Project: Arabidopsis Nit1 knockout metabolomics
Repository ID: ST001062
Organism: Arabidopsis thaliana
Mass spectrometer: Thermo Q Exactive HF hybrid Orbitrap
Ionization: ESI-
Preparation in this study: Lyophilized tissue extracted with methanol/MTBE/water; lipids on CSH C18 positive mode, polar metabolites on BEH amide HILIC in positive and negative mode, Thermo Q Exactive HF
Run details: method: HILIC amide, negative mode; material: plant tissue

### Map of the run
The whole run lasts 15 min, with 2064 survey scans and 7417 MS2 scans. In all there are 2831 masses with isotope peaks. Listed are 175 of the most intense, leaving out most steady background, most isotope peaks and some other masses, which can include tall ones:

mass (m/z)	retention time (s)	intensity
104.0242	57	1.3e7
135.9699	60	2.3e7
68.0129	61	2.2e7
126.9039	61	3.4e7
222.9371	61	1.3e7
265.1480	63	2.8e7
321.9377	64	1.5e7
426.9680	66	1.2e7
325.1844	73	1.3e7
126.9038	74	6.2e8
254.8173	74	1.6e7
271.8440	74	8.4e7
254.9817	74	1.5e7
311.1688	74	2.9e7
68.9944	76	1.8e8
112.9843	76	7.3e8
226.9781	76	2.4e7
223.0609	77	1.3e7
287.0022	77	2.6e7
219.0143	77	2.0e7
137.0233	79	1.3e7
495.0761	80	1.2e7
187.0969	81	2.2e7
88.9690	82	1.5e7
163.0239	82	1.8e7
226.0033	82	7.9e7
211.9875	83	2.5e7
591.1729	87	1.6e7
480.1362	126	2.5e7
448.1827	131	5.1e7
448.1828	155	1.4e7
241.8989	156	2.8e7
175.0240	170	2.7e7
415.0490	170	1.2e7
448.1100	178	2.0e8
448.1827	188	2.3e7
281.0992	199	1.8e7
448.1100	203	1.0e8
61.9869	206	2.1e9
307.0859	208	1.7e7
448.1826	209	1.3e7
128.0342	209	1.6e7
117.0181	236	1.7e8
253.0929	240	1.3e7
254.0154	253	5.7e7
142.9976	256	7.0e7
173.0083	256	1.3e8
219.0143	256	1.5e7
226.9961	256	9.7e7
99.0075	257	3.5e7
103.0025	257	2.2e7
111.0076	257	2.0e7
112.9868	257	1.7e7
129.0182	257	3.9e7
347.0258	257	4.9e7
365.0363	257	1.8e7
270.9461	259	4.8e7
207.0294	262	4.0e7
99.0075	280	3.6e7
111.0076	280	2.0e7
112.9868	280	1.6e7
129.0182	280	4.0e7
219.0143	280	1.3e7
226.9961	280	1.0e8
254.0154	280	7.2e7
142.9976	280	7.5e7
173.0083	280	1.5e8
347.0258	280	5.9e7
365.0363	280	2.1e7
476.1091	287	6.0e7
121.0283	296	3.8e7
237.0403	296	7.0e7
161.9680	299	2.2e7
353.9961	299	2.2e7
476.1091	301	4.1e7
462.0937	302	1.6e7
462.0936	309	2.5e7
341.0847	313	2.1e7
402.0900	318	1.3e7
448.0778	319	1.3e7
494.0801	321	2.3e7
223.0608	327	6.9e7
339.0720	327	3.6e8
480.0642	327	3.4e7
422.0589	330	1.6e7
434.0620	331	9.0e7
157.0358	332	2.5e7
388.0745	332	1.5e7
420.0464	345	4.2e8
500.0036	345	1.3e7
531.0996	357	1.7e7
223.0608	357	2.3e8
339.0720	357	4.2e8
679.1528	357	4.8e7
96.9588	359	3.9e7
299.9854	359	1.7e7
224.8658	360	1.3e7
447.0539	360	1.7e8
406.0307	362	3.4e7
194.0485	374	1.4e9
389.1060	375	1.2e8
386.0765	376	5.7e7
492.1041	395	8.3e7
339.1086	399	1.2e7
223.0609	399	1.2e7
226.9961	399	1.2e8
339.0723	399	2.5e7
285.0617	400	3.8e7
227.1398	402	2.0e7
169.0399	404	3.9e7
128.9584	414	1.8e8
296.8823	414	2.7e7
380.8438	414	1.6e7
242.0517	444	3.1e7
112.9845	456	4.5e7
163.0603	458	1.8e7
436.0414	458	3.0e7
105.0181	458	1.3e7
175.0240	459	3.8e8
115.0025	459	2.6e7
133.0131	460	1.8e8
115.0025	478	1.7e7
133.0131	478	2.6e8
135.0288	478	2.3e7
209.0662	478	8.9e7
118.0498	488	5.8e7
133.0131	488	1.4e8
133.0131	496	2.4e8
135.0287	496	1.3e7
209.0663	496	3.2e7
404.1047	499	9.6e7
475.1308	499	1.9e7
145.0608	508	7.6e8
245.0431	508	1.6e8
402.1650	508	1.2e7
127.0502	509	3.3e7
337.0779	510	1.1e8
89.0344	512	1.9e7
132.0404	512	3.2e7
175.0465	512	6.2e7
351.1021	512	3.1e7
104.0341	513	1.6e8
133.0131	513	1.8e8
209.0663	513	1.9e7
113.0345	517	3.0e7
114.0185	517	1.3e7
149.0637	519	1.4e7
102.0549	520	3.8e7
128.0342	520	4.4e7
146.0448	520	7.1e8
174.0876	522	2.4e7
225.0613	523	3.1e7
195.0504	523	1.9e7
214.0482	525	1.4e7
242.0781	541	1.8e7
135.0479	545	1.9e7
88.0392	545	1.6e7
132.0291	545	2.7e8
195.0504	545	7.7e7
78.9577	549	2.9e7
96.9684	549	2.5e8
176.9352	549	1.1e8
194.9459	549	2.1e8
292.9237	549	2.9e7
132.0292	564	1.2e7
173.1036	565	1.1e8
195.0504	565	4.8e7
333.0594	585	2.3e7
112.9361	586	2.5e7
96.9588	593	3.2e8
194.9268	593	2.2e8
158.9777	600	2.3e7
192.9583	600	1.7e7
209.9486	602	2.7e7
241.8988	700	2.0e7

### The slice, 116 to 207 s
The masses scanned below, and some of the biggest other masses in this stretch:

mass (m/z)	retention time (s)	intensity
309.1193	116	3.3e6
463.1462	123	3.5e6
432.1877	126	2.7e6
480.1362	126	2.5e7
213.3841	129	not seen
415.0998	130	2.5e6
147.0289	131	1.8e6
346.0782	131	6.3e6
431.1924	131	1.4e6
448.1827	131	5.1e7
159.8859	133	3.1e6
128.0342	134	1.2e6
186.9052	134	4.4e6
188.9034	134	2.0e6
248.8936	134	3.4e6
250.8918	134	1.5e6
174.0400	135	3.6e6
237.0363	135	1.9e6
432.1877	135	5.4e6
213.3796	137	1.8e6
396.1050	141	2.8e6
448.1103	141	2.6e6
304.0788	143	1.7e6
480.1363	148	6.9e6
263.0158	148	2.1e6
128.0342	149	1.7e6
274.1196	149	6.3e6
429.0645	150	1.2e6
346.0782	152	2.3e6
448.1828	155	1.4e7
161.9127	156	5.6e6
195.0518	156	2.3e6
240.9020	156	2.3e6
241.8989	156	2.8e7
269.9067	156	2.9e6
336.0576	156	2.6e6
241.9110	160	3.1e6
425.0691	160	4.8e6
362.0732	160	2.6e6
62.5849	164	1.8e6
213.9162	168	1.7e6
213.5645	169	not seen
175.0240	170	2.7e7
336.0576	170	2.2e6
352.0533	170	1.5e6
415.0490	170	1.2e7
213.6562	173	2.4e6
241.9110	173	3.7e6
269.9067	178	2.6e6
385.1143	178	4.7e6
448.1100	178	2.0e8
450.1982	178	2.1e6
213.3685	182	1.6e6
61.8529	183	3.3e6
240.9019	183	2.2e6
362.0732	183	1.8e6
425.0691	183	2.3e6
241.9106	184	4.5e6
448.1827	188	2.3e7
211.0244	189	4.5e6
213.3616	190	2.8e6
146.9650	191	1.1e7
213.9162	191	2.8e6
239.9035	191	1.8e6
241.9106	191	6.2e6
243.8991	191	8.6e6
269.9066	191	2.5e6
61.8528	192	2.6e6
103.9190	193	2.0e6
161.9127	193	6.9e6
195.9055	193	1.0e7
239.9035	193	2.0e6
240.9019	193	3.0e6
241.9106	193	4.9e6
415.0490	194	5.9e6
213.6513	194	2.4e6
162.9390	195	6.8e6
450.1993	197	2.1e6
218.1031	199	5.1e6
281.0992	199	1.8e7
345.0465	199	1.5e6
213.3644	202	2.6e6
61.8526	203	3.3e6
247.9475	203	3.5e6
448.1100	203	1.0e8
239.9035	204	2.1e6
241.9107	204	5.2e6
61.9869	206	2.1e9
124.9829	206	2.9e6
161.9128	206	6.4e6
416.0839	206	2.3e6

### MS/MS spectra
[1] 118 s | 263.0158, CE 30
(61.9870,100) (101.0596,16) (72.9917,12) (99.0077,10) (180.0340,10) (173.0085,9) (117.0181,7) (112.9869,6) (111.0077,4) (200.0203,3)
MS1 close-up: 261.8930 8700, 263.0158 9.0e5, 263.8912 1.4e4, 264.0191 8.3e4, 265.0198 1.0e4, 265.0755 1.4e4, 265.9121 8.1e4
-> Tentative composition C7H7N2O9-. Estimated probability 0.70.
Peak assignments: 173.0085: C6H5O6- (loss of CH2N2O3); 117.0181: C4H5O4- (loss of C3H2N2O5); 112.9869: C4HO4- (loss of C3H6N2O5); 111.0077: C5H3O3- (loss of C2H4N2O6); 99.0077: C4H3O3- (loss of C3H4N2O6); 72.9917: C2HO3- (loss of C5H6N2O6)

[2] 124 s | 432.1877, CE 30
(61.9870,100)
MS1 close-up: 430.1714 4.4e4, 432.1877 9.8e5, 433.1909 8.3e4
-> Tentative composition C19H30NO10-. A better scan would help confirm this. Estimated probability 0.76.

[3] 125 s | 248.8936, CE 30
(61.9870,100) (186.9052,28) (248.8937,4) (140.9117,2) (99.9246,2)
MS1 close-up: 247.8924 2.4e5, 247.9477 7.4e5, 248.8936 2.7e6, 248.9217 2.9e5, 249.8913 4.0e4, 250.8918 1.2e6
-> Likely inorganic or metal-containing ion. Estimated probability 0.80.

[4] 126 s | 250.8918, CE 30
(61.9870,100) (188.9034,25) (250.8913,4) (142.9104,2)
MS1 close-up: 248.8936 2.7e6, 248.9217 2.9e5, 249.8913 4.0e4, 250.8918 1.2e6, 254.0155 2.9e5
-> Likely inorganic or metal-containing ion. Estimated probability 0.80.

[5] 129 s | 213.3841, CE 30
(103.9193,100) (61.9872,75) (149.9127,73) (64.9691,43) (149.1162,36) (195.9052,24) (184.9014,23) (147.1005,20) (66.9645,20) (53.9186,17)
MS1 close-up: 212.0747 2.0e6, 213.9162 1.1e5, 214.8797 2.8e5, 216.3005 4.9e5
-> Likely inorganic or metal-containing ion. A better scan would help confirm this. Estimated probability 0.75.

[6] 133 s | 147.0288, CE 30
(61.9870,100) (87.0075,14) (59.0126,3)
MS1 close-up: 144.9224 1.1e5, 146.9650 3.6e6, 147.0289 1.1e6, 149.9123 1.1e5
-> Tentative composition C5H7O5-. Some main peaks are unassigned, so the spectrum may be mixed. The spectrum may be mixed.

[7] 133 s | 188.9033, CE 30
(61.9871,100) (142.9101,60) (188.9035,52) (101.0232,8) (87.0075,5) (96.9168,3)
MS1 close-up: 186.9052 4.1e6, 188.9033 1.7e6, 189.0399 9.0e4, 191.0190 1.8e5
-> Likely inorganic or metal-containing ion. Estimated probability 0.80.

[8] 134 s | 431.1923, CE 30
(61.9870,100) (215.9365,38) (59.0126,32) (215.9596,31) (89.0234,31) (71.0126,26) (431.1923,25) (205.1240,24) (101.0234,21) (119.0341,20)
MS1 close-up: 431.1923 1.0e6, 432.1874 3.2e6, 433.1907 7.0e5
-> The ion is C20H31O10-.

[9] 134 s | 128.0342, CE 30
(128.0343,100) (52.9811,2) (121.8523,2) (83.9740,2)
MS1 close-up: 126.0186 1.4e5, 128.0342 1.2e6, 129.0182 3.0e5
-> Tentative composition C5H6NO3-. A better scan would help confirm this.

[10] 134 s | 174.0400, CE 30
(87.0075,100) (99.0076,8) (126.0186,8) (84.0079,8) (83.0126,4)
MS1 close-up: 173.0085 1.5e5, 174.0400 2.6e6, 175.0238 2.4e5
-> Tentative composition C6H8NO5-. Estimated probability 0.67.
Peak assignments: 126.0186: C5H4NO3- (loss of CH4O2); 99.0076: C4H3O3- (loss of C2H5NO2); 87.0075: C3H3O3- (loss of C3H5NO2); 84.0079: C3H2NO2- (loss of C3H6O3)

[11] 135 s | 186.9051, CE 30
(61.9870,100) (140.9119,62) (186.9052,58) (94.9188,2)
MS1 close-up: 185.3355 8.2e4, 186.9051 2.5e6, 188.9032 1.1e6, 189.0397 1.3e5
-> Likely inorganic or metal-containing ion. Estimated probability 0.80.

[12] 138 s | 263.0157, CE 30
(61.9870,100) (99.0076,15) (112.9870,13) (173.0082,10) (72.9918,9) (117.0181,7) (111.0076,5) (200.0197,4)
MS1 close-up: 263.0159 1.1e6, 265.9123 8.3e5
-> Tentative composition C7H7N2O9-. Estimated probability 0.70.
Peak assignments: 173.0082: C6H5O6- (loss of CH2N2O3); 117.0181: C4H5O4- (loss of C3H2N2O5); 112.9870: C4HO4- (loss of C3H6N2O5); 111.0076: C5H3O3- (loss of C2H4N2O6); 99.0076: C4H3O3- (loss of C3H4N2O6); 72.9918: C2HO3- (loss of C5H6N2O6)

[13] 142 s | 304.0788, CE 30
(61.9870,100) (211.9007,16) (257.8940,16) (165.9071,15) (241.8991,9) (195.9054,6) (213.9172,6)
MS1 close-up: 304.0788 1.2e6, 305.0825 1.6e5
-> Candidate ion formulas, none certain: C10H14N3O8- 0.14. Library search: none.

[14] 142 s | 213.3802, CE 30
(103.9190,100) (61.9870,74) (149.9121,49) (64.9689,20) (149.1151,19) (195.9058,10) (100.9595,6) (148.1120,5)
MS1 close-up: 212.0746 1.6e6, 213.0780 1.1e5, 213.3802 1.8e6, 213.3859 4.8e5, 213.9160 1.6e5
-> Likely inorganic or metal-containing ion. Estimated probability 0.80.

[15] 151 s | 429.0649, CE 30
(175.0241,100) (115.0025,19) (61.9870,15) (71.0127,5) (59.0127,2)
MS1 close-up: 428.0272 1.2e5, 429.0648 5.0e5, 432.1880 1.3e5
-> Low-mass fragments fit 115.0025 C4H3O4-. Candidate ion formulas, none certain: C12H17N2O15- 0.09. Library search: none.

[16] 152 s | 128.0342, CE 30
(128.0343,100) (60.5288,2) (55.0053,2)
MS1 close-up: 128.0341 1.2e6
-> Tentative composition C5H6NO3-. A better scan would help confirm this.

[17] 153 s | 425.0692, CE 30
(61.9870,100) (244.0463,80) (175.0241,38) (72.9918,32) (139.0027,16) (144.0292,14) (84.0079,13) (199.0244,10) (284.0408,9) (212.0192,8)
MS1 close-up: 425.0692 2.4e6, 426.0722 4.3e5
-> Low-mass fragments fit 84.0079 C3H2NO2-, 72.9918 C2HO3-. Candidate ion formulas, none certain: C12H18N4O11P- 0.18; C14H21N2O9S2- 0.10; C17H17N2O9S- 0.09. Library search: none.

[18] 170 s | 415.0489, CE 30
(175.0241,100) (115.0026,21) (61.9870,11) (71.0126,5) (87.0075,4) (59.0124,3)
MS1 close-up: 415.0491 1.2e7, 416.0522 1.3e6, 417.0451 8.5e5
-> Low-mass fragments fit 115.0026 C4H3O4-. Candidate ion formulas, none certain: C11H15N2O15- 0.21. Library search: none.

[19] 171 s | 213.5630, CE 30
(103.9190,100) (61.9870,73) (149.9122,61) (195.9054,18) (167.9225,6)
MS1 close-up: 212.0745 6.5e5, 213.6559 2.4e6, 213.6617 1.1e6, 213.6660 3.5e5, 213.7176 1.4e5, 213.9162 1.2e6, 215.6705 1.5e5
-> Likely inorganic or metal-containing ion. Estimated probability 0.80.

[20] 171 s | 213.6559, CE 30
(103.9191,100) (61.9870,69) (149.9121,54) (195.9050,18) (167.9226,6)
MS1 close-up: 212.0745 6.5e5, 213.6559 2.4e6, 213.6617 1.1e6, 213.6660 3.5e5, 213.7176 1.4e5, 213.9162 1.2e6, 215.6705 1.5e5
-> Likely inorganic or metal-containing ion. Estimated probability 0.80. The spectrum may be mixed.

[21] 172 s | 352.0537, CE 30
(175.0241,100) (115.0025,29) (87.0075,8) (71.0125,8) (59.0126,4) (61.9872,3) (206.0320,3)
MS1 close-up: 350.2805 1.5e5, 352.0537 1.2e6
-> Low-mass fragments fit 115.0025 C4H3O4-, 87.0075 C3H3O3-, 71.0125 C3H3O2-. Candidate ion formulas, none certain: C10H15N3O9P- 0.08. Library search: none.

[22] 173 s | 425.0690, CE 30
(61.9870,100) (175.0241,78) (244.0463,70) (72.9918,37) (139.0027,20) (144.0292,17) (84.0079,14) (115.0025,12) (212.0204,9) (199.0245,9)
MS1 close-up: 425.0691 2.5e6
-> Low-mass fragments fit 115.0025 C4H3O4-, 84.0079 C3H2NO2-, 72.9918 C2HO3-. Candidate ion formulas, none certain: C14H21N2O9S2- 0.31. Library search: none.

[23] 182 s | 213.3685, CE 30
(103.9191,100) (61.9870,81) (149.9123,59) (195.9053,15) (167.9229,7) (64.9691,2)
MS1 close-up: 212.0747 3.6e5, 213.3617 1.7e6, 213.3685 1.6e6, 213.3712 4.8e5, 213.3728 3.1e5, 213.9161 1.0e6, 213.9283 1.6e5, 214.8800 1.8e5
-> Likely inorganic or metal-containing ion. Estimated probability 0.80. The spectrum may be mixed.

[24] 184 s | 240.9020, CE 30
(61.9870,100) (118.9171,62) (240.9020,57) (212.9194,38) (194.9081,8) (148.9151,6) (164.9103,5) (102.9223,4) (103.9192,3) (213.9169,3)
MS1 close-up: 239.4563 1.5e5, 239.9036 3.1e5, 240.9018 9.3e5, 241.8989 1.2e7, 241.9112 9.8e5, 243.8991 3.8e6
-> Likely inorganic or metal-containing ion. Estimated probability 0.80.

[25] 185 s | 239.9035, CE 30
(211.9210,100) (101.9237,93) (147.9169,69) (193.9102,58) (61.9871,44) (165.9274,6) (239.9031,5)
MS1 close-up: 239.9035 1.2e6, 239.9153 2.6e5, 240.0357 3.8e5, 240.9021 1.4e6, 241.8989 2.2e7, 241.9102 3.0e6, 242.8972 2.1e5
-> Likely inorganic or metal-containing ion. Estimated probability 0.80.

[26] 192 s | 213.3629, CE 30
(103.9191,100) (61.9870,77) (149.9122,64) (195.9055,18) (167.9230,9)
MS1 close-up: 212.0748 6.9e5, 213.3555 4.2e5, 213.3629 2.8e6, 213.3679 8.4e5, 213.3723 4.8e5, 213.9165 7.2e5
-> Likely inorganic or metal-containing ion. Estimated probability 0.80.

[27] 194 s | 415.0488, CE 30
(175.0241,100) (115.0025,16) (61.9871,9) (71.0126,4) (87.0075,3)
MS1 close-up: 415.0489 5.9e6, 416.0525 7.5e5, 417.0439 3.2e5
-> Low-mass fragments fit 115.0025 C4H3O4-. Candidate ion formulas, none certain: C11H15N2O15- 0.36. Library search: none.

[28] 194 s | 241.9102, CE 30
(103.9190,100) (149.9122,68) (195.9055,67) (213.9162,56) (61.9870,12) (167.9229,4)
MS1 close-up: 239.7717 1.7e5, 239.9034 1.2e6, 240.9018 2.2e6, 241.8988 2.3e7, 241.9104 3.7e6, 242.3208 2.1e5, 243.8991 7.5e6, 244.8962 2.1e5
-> Likely inorganic or metal-containing ion. Estimated probability 0.80. The spectrum may be mixed.

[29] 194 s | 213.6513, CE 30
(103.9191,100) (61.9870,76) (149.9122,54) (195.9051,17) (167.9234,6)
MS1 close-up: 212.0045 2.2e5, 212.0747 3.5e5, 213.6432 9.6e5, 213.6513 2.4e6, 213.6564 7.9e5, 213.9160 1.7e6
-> Likely inorganic or metal-containing ion. Estimated probability 0.80. The spectrum may be mixed.

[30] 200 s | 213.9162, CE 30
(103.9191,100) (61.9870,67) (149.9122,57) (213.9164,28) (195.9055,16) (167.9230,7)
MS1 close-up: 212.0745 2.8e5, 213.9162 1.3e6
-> Likely inorganic or metal-containing ion. Estimated probability 0.80.

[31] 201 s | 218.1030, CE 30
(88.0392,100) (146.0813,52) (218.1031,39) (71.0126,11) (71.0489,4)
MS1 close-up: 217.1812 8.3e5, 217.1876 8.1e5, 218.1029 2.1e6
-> Level 2: pantothenic acid | C9H17NO5 | [M-H]- | CC(C)(CO)C(O)C(=O)NCCC(=O)O.
Peak assignments: 218.1031: C9H16NO5- (precursor); 146.0813: C6H12NO3- (*NC(=O)C(O)C(C)(C)CO); 88.0392: C3H6NO2- (loss of C6H10O3); 71.0489: C4H7O- (*C(C)(C)CO); 71.0126: C3H3O2- (loss of C6H13NO3)

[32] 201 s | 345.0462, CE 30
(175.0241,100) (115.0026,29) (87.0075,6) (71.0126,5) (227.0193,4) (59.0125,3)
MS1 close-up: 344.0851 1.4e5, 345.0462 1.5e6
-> Candidate ion formulas, none certain: C13H13O11- 0.84. Top candidate: [M-H]- of C13H14O11. Under C13H13O11-: peaks explained: 227.0193 C9H7O7-, 175.0241 C6H7O6-, 115.0026 C4H3O4-, 87.0075 C3H3O3-, 71.0126 C3H3O2-. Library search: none.

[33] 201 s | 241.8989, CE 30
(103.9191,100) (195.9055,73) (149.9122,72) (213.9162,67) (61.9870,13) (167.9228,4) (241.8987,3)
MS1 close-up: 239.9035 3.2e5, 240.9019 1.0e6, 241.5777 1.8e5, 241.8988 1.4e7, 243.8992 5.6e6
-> Likely inorganic or metal-containing ion. Estimated probability 0.80.

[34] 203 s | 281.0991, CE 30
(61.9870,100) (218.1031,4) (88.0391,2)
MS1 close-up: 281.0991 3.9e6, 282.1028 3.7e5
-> Elutes with scan 31, and together they fit one molecule, C9H17NO5, as [M-H]- there and [M+NO3]- here. The ion is then C9H17N2O8-.

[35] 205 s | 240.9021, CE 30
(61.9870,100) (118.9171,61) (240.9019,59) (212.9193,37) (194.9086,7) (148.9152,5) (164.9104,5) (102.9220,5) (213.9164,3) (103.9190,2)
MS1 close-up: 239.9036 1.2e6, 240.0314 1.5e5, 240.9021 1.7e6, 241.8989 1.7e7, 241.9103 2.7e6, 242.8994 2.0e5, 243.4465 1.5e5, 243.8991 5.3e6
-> Likely inorganic or metal-containing ion. Estimated probability 0.80.

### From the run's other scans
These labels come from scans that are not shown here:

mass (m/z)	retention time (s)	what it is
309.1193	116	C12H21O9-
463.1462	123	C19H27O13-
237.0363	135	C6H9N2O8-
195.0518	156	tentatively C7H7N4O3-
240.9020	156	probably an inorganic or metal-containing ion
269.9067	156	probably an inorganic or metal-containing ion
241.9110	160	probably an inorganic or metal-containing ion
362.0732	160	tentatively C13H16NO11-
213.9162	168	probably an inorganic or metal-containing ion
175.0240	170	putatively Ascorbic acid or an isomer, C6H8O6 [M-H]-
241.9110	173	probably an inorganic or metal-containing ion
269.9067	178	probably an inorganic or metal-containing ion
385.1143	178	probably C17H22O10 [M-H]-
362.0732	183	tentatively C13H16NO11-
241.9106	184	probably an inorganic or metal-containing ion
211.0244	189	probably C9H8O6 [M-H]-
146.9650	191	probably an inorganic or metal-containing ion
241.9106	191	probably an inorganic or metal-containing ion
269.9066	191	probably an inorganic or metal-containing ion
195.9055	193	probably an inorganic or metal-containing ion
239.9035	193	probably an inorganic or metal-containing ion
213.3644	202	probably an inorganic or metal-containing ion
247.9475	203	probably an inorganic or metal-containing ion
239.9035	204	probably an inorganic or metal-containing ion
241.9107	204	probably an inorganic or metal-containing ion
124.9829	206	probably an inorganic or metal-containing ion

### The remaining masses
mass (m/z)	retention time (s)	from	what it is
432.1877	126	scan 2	tentatively C19H30NO10-
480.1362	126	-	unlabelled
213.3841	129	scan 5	probably an inorganic or metal-containing ion (not in the survey scan, so doubtful)
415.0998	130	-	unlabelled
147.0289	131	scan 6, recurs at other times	tentatively C5H7O5- (the spectrum may be mixed) (perhaps background, or a peak's tail)
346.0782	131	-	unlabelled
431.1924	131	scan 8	probably C20H31O10-
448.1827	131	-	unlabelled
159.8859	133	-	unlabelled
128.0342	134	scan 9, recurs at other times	tentatively C5H6NO3- (perhaps background, or a peak's tail)
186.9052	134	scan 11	probably an inorganic or metal-containing ion
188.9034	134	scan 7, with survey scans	probably an isotope peak of 186.9052
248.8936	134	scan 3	probably an inorganic or metal-containing ion
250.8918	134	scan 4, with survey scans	probably an isotope peak of 248.8936
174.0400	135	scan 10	tentatively C6H8NO5-
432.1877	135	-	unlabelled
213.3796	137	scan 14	probably an inorganic or metal-containing ion
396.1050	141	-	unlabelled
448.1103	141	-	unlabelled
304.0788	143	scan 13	unlabelled
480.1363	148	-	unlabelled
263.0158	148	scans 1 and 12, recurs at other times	tentatively C7H7N2O9- (perhaps background, or a peak's tail)
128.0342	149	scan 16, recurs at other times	tentatively C5H6NO3- (perhaps background, or a peak's tail)
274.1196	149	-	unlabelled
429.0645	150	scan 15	unlabelled
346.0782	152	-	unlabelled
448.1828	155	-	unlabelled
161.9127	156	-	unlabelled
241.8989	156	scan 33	probably an inorganic or metal-containing ion
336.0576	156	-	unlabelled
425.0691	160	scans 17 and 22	unlabelled
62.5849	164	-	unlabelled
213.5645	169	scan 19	probably an inorganic or metal-containing ion (not in the survey scan, so doubtful)
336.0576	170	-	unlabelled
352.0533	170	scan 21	unlabelled
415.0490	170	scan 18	unlabelled
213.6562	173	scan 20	probably an inorganic or metal-containing ion
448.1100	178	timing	probably [M+NO3]- of the molecule that gives 385.1143 (C17H22O10)
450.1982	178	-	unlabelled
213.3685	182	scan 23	probably an inorganic or metal-containing ion
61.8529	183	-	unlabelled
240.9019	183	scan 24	probably an inorganic or metal-containing ion
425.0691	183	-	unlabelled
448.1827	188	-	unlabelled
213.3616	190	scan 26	probably an inorganic or metal-containing ion
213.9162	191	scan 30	probably an inorganic or metal-containing ion
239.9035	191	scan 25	probably an inorganic or metal-containing ion
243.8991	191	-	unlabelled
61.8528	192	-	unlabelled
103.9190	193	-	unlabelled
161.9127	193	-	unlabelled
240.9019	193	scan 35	probably an inorganic or metal-containing ion
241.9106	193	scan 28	probably an inorganic or metal-containing ion
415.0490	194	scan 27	unlabelled
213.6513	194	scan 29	probably an inorganic or metal-containing ion
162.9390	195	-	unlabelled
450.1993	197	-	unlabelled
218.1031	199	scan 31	putatively pantothenic acid, C9H17NO5 [M-H]-
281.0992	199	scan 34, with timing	probably [M+NO3]- of the molecule that gives 218.1031 (putatively pantothenic acid)
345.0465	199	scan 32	unlabelled
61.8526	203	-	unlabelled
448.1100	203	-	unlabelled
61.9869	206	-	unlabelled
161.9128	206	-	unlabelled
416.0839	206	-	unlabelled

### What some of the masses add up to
- At 178 s, 2 masses probably come from one molecule, C17H22O10: 385.1143 [M-H]- and 448.1100 [M+NO3]-.
- At 199 s, 2 masses probably come from one molecule, putatively pantothenic acid (C9H17NO5): 218.1031 [M-H]- and 281.0992 [M+NO3]-.